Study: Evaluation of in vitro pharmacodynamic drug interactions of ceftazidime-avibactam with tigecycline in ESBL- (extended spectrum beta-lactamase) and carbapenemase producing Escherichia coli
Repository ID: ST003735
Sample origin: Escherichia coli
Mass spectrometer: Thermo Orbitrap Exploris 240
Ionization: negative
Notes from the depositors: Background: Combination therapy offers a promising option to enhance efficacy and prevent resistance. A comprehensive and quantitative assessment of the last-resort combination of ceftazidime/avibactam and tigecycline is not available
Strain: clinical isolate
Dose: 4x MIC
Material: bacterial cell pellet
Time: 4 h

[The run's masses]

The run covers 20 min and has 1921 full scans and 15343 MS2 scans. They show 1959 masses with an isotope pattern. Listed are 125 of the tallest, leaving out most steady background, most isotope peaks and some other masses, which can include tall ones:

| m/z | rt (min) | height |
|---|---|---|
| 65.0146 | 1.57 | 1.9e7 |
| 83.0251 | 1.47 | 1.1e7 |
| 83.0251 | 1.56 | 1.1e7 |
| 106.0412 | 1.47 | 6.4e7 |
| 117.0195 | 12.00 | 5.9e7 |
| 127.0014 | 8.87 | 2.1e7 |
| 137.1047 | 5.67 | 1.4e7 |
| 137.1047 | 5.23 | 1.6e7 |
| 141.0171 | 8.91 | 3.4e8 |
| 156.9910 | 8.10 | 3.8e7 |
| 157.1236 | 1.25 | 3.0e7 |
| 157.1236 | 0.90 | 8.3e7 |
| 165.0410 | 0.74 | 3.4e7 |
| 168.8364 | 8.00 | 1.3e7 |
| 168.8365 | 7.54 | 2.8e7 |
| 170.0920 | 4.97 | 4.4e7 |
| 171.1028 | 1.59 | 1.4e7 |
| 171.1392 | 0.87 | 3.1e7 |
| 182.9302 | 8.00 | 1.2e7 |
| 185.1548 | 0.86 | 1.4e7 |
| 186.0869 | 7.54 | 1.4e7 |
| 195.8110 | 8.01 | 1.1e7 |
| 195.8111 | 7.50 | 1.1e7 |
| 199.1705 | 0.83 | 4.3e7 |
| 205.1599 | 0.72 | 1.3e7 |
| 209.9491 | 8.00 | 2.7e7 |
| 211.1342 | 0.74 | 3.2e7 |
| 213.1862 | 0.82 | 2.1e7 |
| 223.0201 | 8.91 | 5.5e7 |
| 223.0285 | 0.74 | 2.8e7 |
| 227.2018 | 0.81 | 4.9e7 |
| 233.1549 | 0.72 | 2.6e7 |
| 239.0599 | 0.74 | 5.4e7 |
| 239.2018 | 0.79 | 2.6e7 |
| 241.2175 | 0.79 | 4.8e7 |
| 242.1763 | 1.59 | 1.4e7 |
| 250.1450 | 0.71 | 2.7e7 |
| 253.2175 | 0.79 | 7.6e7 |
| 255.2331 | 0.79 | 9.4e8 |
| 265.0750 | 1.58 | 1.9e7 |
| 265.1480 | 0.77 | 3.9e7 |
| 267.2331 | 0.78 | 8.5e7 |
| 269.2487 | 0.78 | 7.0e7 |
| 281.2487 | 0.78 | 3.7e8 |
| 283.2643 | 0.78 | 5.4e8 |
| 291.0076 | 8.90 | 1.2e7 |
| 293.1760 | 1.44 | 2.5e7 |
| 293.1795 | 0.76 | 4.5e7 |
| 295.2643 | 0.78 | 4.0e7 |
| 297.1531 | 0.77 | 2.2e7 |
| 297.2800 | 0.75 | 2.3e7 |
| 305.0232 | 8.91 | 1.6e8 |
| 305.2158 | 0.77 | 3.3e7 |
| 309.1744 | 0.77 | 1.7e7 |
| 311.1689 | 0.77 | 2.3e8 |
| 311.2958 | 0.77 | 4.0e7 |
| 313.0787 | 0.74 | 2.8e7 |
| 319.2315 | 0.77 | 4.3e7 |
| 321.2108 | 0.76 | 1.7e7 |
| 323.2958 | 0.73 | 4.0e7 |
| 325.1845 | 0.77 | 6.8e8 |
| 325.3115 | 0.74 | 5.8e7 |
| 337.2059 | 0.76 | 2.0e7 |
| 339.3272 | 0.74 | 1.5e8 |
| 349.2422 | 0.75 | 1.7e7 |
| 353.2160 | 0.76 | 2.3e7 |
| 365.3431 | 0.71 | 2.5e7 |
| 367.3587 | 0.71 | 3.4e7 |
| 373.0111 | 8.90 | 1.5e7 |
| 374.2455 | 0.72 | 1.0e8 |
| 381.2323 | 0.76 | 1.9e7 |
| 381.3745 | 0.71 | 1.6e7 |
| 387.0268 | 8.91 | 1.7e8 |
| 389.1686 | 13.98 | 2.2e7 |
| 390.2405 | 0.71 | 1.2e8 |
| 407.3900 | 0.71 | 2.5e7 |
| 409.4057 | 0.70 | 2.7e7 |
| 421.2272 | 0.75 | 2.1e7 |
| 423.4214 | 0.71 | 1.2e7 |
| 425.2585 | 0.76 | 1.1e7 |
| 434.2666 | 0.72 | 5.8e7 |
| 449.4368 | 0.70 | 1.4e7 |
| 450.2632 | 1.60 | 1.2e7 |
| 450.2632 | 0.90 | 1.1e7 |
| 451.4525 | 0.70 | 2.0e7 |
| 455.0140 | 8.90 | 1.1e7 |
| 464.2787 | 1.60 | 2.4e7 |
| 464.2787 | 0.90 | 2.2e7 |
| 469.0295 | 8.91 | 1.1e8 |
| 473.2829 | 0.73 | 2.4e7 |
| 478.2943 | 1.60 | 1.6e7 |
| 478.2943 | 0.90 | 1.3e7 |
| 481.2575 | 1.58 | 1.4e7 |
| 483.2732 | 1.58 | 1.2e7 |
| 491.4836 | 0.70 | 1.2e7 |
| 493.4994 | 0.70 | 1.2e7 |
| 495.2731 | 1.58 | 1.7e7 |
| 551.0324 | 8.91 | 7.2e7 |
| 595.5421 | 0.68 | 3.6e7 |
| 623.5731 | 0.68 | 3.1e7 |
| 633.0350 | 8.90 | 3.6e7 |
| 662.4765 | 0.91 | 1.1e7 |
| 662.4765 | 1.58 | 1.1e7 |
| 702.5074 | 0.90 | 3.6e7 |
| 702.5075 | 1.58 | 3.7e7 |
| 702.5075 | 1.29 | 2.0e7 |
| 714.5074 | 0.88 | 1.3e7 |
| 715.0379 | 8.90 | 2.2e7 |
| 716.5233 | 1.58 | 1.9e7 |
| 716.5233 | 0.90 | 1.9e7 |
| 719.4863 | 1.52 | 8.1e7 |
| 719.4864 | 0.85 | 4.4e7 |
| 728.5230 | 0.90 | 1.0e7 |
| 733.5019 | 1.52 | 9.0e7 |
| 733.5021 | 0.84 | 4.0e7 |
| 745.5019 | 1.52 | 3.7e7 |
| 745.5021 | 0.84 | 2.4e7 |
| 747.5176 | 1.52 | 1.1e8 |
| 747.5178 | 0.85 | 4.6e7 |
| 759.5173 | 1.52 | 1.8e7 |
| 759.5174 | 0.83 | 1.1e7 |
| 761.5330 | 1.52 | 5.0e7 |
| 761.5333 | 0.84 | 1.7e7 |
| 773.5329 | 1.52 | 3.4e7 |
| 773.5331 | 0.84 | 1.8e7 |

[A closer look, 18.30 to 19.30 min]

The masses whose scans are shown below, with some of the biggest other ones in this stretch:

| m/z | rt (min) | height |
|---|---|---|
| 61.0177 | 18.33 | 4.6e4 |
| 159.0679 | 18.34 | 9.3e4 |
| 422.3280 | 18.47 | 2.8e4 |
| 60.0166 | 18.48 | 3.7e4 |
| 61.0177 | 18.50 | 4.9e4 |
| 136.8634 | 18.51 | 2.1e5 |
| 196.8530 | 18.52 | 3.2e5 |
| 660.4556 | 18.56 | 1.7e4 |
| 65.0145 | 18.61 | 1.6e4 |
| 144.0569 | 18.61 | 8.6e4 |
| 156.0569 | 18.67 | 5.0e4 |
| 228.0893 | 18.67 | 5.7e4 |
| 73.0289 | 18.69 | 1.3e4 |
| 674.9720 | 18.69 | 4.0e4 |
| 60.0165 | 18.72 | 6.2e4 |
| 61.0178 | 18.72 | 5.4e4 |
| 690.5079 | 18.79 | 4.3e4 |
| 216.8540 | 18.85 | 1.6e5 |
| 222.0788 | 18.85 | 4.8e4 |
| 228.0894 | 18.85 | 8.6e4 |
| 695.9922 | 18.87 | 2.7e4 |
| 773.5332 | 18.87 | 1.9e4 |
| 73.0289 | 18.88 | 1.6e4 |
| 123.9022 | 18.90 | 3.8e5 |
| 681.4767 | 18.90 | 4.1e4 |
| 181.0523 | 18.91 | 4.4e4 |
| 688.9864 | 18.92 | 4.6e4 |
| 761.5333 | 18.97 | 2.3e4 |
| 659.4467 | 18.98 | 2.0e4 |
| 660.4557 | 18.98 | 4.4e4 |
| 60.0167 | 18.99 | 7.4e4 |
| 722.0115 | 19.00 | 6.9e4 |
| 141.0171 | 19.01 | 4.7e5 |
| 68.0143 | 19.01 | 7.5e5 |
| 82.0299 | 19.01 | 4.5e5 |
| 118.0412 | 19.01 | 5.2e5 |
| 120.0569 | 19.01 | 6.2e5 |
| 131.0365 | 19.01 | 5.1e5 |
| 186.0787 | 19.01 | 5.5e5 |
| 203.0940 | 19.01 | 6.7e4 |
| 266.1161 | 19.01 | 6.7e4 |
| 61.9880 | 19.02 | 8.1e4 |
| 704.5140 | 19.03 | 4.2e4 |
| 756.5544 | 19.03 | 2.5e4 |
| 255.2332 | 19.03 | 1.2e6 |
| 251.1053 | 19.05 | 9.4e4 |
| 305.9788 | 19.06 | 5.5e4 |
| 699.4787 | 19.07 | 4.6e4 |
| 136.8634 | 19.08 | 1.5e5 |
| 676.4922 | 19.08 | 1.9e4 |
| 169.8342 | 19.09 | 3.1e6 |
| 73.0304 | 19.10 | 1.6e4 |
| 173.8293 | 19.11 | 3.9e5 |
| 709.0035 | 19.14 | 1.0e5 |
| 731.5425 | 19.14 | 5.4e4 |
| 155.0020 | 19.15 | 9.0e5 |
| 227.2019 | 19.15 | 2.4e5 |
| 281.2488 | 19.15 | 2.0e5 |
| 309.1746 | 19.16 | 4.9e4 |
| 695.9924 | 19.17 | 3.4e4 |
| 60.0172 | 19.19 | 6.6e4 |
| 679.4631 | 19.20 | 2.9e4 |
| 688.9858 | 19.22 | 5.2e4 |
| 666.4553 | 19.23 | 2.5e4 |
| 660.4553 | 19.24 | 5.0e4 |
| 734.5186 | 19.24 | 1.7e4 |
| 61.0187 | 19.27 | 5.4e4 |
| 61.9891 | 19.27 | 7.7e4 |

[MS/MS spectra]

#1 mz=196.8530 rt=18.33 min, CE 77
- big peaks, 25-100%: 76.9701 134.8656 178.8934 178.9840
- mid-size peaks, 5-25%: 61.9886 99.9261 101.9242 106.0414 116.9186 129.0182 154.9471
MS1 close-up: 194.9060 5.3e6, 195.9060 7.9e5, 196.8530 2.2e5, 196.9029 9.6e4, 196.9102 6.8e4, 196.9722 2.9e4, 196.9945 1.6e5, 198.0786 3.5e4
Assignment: Reads as inorganic or metal-containing ion. The spectrum may be mixed.

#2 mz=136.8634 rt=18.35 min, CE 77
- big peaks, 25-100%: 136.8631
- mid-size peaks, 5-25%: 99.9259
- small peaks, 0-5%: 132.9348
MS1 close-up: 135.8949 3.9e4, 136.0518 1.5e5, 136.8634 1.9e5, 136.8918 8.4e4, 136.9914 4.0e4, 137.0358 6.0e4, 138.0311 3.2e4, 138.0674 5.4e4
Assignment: Reads as inorganic or metal-containing ion. A better scan would help confirm this. The spectrum may be mixed.

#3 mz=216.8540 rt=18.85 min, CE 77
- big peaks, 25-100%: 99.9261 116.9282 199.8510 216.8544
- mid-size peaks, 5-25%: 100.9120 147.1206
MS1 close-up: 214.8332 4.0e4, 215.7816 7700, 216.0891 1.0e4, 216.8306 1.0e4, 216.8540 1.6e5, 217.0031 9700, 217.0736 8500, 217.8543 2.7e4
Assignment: Reads as inorganic or metal-containing ion.

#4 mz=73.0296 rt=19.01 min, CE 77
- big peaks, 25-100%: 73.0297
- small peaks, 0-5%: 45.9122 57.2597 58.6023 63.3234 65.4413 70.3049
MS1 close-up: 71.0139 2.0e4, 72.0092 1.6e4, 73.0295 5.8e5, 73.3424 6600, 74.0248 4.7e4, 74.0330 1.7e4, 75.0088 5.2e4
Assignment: The ion is C3H5O2-. A better scan would help confirm this.

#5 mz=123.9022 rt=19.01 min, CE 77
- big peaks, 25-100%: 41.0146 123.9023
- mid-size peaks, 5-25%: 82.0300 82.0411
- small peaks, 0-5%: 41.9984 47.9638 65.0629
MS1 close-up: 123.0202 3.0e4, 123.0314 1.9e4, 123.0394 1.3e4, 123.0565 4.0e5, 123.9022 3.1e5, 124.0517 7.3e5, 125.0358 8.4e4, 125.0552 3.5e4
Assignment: No confident match or formula. The spectrum may be mixed.

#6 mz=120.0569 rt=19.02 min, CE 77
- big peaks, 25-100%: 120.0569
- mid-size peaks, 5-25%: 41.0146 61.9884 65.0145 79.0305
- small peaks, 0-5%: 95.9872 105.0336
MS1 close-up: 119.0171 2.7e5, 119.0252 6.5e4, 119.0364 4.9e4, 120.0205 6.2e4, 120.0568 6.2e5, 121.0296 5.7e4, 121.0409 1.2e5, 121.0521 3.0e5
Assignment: The ion is C6H6N3-.
Fragment ions: 65.0145 C3HN2-; 79.0305 C4H3N2-; 105.0336 C5H3N3-•; 120.0569 precursor

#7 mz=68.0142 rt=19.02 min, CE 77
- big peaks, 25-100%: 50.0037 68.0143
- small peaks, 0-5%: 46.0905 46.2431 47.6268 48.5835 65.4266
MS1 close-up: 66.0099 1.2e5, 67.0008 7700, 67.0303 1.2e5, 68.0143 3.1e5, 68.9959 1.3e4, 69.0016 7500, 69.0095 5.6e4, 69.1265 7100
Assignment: C3H2NO-; most likely C3H3NO as [M-H]-. No structure assigned. A better scan would help confirm this.
Fragment ions: 50.0037 C3N-; 68.0143 precursor

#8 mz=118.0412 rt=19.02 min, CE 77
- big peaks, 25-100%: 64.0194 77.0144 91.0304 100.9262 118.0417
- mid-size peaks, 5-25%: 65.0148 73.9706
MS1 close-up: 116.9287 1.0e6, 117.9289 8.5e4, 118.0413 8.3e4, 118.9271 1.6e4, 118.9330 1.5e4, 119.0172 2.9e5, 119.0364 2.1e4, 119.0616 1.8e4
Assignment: C6H4N3-; most likely C6H5N3 as [M-H]-. No structure assigned. The spectrum may be mixed.
Fragment ions: 64.0194 C4H2N-; 65.0148 C3HN2-; 77.0144 C4HN2-; 91.0304 C5H3N2-; 118.0417 precursor

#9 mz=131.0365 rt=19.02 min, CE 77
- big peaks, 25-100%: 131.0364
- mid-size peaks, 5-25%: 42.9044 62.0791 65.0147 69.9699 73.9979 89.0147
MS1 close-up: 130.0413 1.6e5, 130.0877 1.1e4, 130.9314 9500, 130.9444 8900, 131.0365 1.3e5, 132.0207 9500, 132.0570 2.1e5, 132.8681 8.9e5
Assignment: The ion is C6H3N4-.

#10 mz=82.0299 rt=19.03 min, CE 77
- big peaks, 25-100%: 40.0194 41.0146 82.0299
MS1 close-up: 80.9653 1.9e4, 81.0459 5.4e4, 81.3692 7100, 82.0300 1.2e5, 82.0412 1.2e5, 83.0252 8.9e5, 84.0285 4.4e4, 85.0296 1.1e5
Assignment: Best ion formula, uncertain: C4H4NO-. A better scan would help confirm this. The spectrum may be mixed.

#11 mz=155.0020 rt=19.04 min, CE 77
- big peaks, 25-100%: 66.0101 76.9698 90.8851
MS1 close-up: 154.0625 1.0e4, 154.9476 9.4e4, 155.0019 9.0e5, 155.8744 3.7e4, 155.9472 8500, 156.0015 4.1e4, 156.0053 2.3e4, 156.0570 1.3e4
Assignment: Best ion formula, uncertain: C3H7O5S-.

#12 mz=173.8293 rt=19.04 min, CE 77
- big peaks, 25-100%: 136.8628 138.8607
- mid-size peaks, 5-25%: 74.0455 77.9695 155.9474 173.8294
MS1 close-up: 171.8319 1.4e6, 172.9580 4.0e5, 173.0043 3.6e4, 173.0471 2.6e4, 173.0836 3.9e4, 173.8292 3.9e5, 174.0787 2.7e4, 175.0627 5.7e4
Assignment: Reads as inorganic or metal-containing ion.

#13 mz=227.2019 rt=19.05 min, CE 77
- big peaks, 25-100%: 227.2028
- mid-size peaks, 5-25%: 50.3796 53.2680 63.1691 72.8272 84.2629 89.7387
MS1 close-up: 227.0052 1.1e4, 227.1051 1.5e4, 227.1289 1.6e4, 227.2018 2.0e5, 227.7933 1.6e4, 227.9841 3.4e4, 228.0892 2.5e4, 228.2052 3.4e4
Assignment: The ion is C14H27O2-. A better scan would help confirm this.

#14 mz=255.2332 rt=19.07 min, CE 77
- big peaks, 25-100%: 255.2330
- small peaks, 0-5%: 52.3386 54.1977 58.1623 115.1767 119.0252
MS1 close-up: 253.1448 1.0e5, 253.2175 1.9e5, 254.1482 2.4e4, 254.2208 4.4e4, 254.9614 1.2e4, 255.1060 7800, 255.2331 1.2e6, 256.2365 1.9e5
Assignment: The ion is C16H31O2-. A better scan would help confirm this.

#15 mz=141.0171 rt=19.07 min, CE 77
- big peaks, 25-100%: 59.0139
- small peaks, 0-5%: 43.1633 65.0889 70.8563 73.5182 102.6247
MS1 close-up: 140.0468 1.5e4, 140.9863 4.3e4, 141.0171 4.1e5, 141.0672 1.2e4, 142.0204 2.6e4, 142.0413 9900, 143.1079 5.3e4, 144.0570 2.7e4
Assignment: Best ion formula, uncertain: C4H6NaO4-. Another ion of the same compound would help confirm this.
Fragment ions: 59.0139 C2H3O2-

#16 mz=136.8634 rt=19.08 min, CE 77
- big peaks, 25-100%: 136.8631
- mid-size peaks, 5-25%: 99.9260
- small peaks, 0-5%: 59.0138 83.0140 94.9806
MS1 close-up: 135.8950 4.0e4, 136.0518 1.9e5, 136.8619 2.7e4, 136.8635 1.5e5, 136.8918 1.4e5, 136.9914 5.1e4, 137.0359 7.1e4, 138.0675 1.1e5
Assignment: Reads as inorganic or metal-containing ion. A better scan would help confirm this. The spectrum may be mixed.

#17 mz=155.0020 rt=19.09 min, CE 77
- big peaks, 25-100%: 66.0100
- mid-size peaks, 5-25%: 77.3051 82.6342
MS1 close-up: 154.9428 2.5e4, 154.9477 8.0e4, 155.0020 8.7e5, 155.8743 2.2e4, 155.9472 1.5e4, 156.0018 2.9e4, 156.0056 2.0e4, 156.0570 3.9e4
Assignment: Best ion formula, uncertain: C3H7O5S-. A better scan would help confirm this.

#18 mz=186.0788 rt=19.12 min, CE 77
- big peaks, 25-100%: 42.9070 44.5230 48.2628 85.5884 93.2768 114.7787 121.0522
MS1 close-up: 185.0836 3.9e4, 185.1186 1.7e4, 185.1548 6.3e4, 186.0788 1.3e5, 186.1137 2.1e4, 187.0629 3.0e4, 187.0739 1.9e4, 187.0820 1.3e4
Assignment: The ion is C9H8N5-. A better scan would help confirm this. Much of the strong signal is not assigned to this ion.

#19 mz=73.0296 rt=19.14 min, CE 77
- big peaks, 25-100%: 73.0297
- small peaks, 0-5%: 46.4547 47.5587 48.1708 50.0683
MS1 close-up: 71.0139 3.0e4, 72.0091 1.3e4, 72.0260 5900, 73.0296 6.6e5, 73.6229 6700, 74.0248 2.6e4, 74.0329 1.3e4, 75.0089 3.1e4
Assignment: Best ion formula, uncertain: C3H5O2-. A better scan would help confirm this.

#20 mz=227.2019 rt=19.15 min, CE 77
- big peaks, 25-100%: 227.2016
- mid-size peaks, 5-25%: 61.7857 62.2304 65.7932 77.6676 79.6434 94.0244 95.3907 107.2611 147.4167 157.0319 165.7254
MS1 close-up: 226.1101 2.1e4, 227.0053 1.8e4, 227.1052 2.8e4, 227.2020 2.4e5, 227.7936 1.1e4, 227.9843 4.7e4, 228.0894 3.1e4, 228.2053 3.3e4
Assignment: The ion is C14H27O2-. A better scan would help confirm this. Much of the strong signal is not assigned to this ion.

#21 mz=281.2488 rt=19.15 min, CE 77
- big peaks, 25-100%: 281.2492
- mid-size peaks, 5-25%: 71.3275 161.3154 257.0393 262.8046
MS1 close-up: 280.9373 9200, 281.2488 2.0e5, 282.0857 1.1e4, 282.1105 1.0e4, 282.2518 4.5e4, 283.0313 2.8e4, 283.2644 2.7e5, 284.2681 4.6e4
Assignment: The ion is C18H33O2-. A better scan would help confirm this.

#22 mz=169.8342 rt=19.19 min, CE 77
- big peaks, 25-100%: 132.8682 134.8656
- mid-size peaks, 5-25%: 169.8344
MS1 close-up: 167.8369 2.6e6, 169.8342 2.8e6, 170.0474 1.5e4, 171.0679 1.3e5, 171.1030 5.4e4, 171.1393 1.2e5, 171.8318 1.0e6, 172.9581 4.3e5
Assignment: Reads as inorganic or metal-containing ion. A better scan would help confirm this.

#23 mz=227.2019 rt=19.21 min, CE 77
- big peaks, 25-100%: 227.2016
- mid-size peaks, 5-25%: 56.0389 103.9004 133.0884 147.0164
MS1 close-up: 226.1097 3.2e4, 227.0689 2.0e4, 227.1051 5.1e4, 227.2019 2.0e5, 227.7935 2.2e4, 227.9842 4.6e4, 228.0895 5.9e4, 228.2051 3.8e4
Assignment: Best ion formula, uncertain: C14H27O2-.

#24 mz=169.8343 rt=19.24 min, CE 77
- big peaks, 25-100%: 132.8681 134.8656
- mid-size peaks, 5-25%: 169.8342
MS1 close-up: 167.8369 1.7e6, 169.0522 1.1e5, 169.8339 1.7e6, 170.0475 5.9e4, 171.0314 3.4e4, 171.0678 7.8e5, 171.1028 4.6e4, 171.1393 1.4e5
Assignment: Reads as inorganic or metal-containing ion. A better scan would help confirm this.

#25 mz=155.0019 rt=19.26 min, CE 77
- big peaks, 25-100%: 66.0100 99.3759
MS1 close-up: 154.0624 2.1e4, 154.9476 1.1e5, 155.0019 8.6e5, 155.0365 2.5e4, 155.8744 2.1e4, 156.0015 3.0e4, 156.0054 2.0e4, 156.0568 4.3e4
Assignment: Best ion formula, uncertain: C3H7O5S-. A better scan would help confirm this.

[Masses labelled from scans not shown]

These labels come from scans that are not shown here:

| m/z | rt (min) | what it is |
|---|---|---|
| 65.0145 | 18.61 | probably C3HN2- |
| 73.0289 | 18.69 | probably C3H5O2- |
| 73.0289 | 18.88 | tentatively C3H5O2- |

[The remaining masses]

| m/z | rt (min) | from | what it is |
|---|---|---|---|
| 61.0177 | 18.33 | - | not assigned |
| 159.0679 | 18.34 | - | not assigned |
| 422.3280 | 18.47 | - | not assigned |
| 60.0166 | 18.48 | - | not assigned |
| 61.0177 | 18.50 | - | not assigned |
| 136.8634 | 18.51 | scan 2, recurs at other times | probably an inorganic or metal-containing ion (perhaps background, or a peak's tail) |
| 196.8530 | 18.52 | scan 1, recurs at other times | probably an inorganic or metal-containing ion (perhaps background, or a peak's tail) |
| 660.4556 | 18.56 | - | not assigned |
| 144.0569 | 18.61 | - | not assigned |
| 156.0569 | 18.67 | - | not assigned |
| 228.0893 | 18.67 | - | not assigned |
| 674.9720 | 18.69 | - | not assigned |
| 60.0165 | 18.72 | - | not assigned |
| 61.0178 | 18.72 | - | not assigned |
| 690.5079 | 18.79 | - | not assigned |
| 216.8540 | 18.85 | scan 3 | probably an inorganic or metal-containing ion |
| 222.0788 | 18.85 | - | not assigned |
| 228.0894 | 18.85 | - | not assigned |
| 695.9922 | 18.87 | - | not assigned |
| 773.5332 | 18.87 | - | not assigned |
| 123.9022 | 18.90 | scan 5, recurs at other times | not assigned (perhaps background, or a peak's tail) |
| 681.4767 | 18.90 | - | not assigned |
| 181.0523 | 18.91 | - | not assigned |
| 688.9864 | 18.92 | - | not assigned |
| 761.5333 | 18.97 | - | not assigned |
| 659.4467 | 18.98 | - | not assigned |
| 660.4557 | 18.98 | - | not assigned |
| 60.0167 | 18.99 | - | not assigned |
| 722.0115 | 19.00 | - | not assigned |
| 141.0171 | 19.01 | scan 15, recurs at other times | tentatively C4H6NaO4- (perhaps background, or a peak's tail) |
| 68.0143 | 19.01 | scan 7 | probably C3H3NO [M-H]- |
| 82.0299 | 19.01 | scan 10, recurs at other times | tentatively C4H4NO- (the spectrum may be mixed) (perhaps background, or a peak's tail) |
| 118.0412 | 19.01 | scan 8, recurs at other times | probably C6H5N3 [M-H]- (the spectrum may be mixed) (perhaps background, or a peak's tail) |
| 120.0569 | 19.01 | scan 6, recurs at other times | C6H6N3- (perhaps background, or a peak's tail) |
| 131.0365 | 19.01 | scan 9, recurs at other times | probably C6H3N4- (perhaps background, or a peak's tail) |
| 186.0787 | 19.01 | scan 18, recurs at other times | probably C9H8N5- (the spectrum may be mixed) (perhaps background, or a peak's tail) |
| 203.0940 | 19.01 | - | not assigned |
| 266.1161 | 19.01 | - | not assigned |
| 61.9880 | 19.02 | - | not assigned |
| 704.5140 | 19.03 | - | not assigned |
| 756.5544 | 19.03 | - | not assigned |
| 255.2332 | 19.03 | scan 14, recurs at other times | probably C16H31O2- (perhaps background, or a peak's tail) |
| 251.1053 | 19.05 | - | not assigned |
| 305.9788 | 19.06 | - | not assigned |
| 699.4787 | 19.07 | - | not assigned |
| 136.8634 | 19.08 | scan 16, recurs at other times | probably an inorganic or metal-containing ion (perhaps background, or a peak's tail) |
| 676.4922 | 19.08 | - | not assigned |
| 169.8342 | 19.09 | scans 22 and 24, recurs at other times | probably an inorganic or metal-containing ion (perhaps background, or a peak's tail) |
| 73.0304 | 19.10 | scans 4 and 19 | probably C3H5O2- |
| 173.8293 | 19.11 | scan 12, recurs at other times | probably an inorganic or metal-containing ion (perhaps background, or a peak's tail) |
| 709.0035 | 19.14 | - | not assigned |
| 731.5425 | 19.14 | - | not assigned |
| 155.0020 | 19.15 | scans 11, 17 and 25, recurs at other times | tentatively C3H7O5S- (perhaps background, or a peak's tail) |
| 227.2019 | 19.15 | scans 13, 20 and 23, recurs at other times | probably C14H27O2- (perhaps background, or a peak's tail) |
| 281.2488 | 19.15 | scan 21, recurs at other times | probably C18H33O2- (perhaps background, or a peak's tail) |
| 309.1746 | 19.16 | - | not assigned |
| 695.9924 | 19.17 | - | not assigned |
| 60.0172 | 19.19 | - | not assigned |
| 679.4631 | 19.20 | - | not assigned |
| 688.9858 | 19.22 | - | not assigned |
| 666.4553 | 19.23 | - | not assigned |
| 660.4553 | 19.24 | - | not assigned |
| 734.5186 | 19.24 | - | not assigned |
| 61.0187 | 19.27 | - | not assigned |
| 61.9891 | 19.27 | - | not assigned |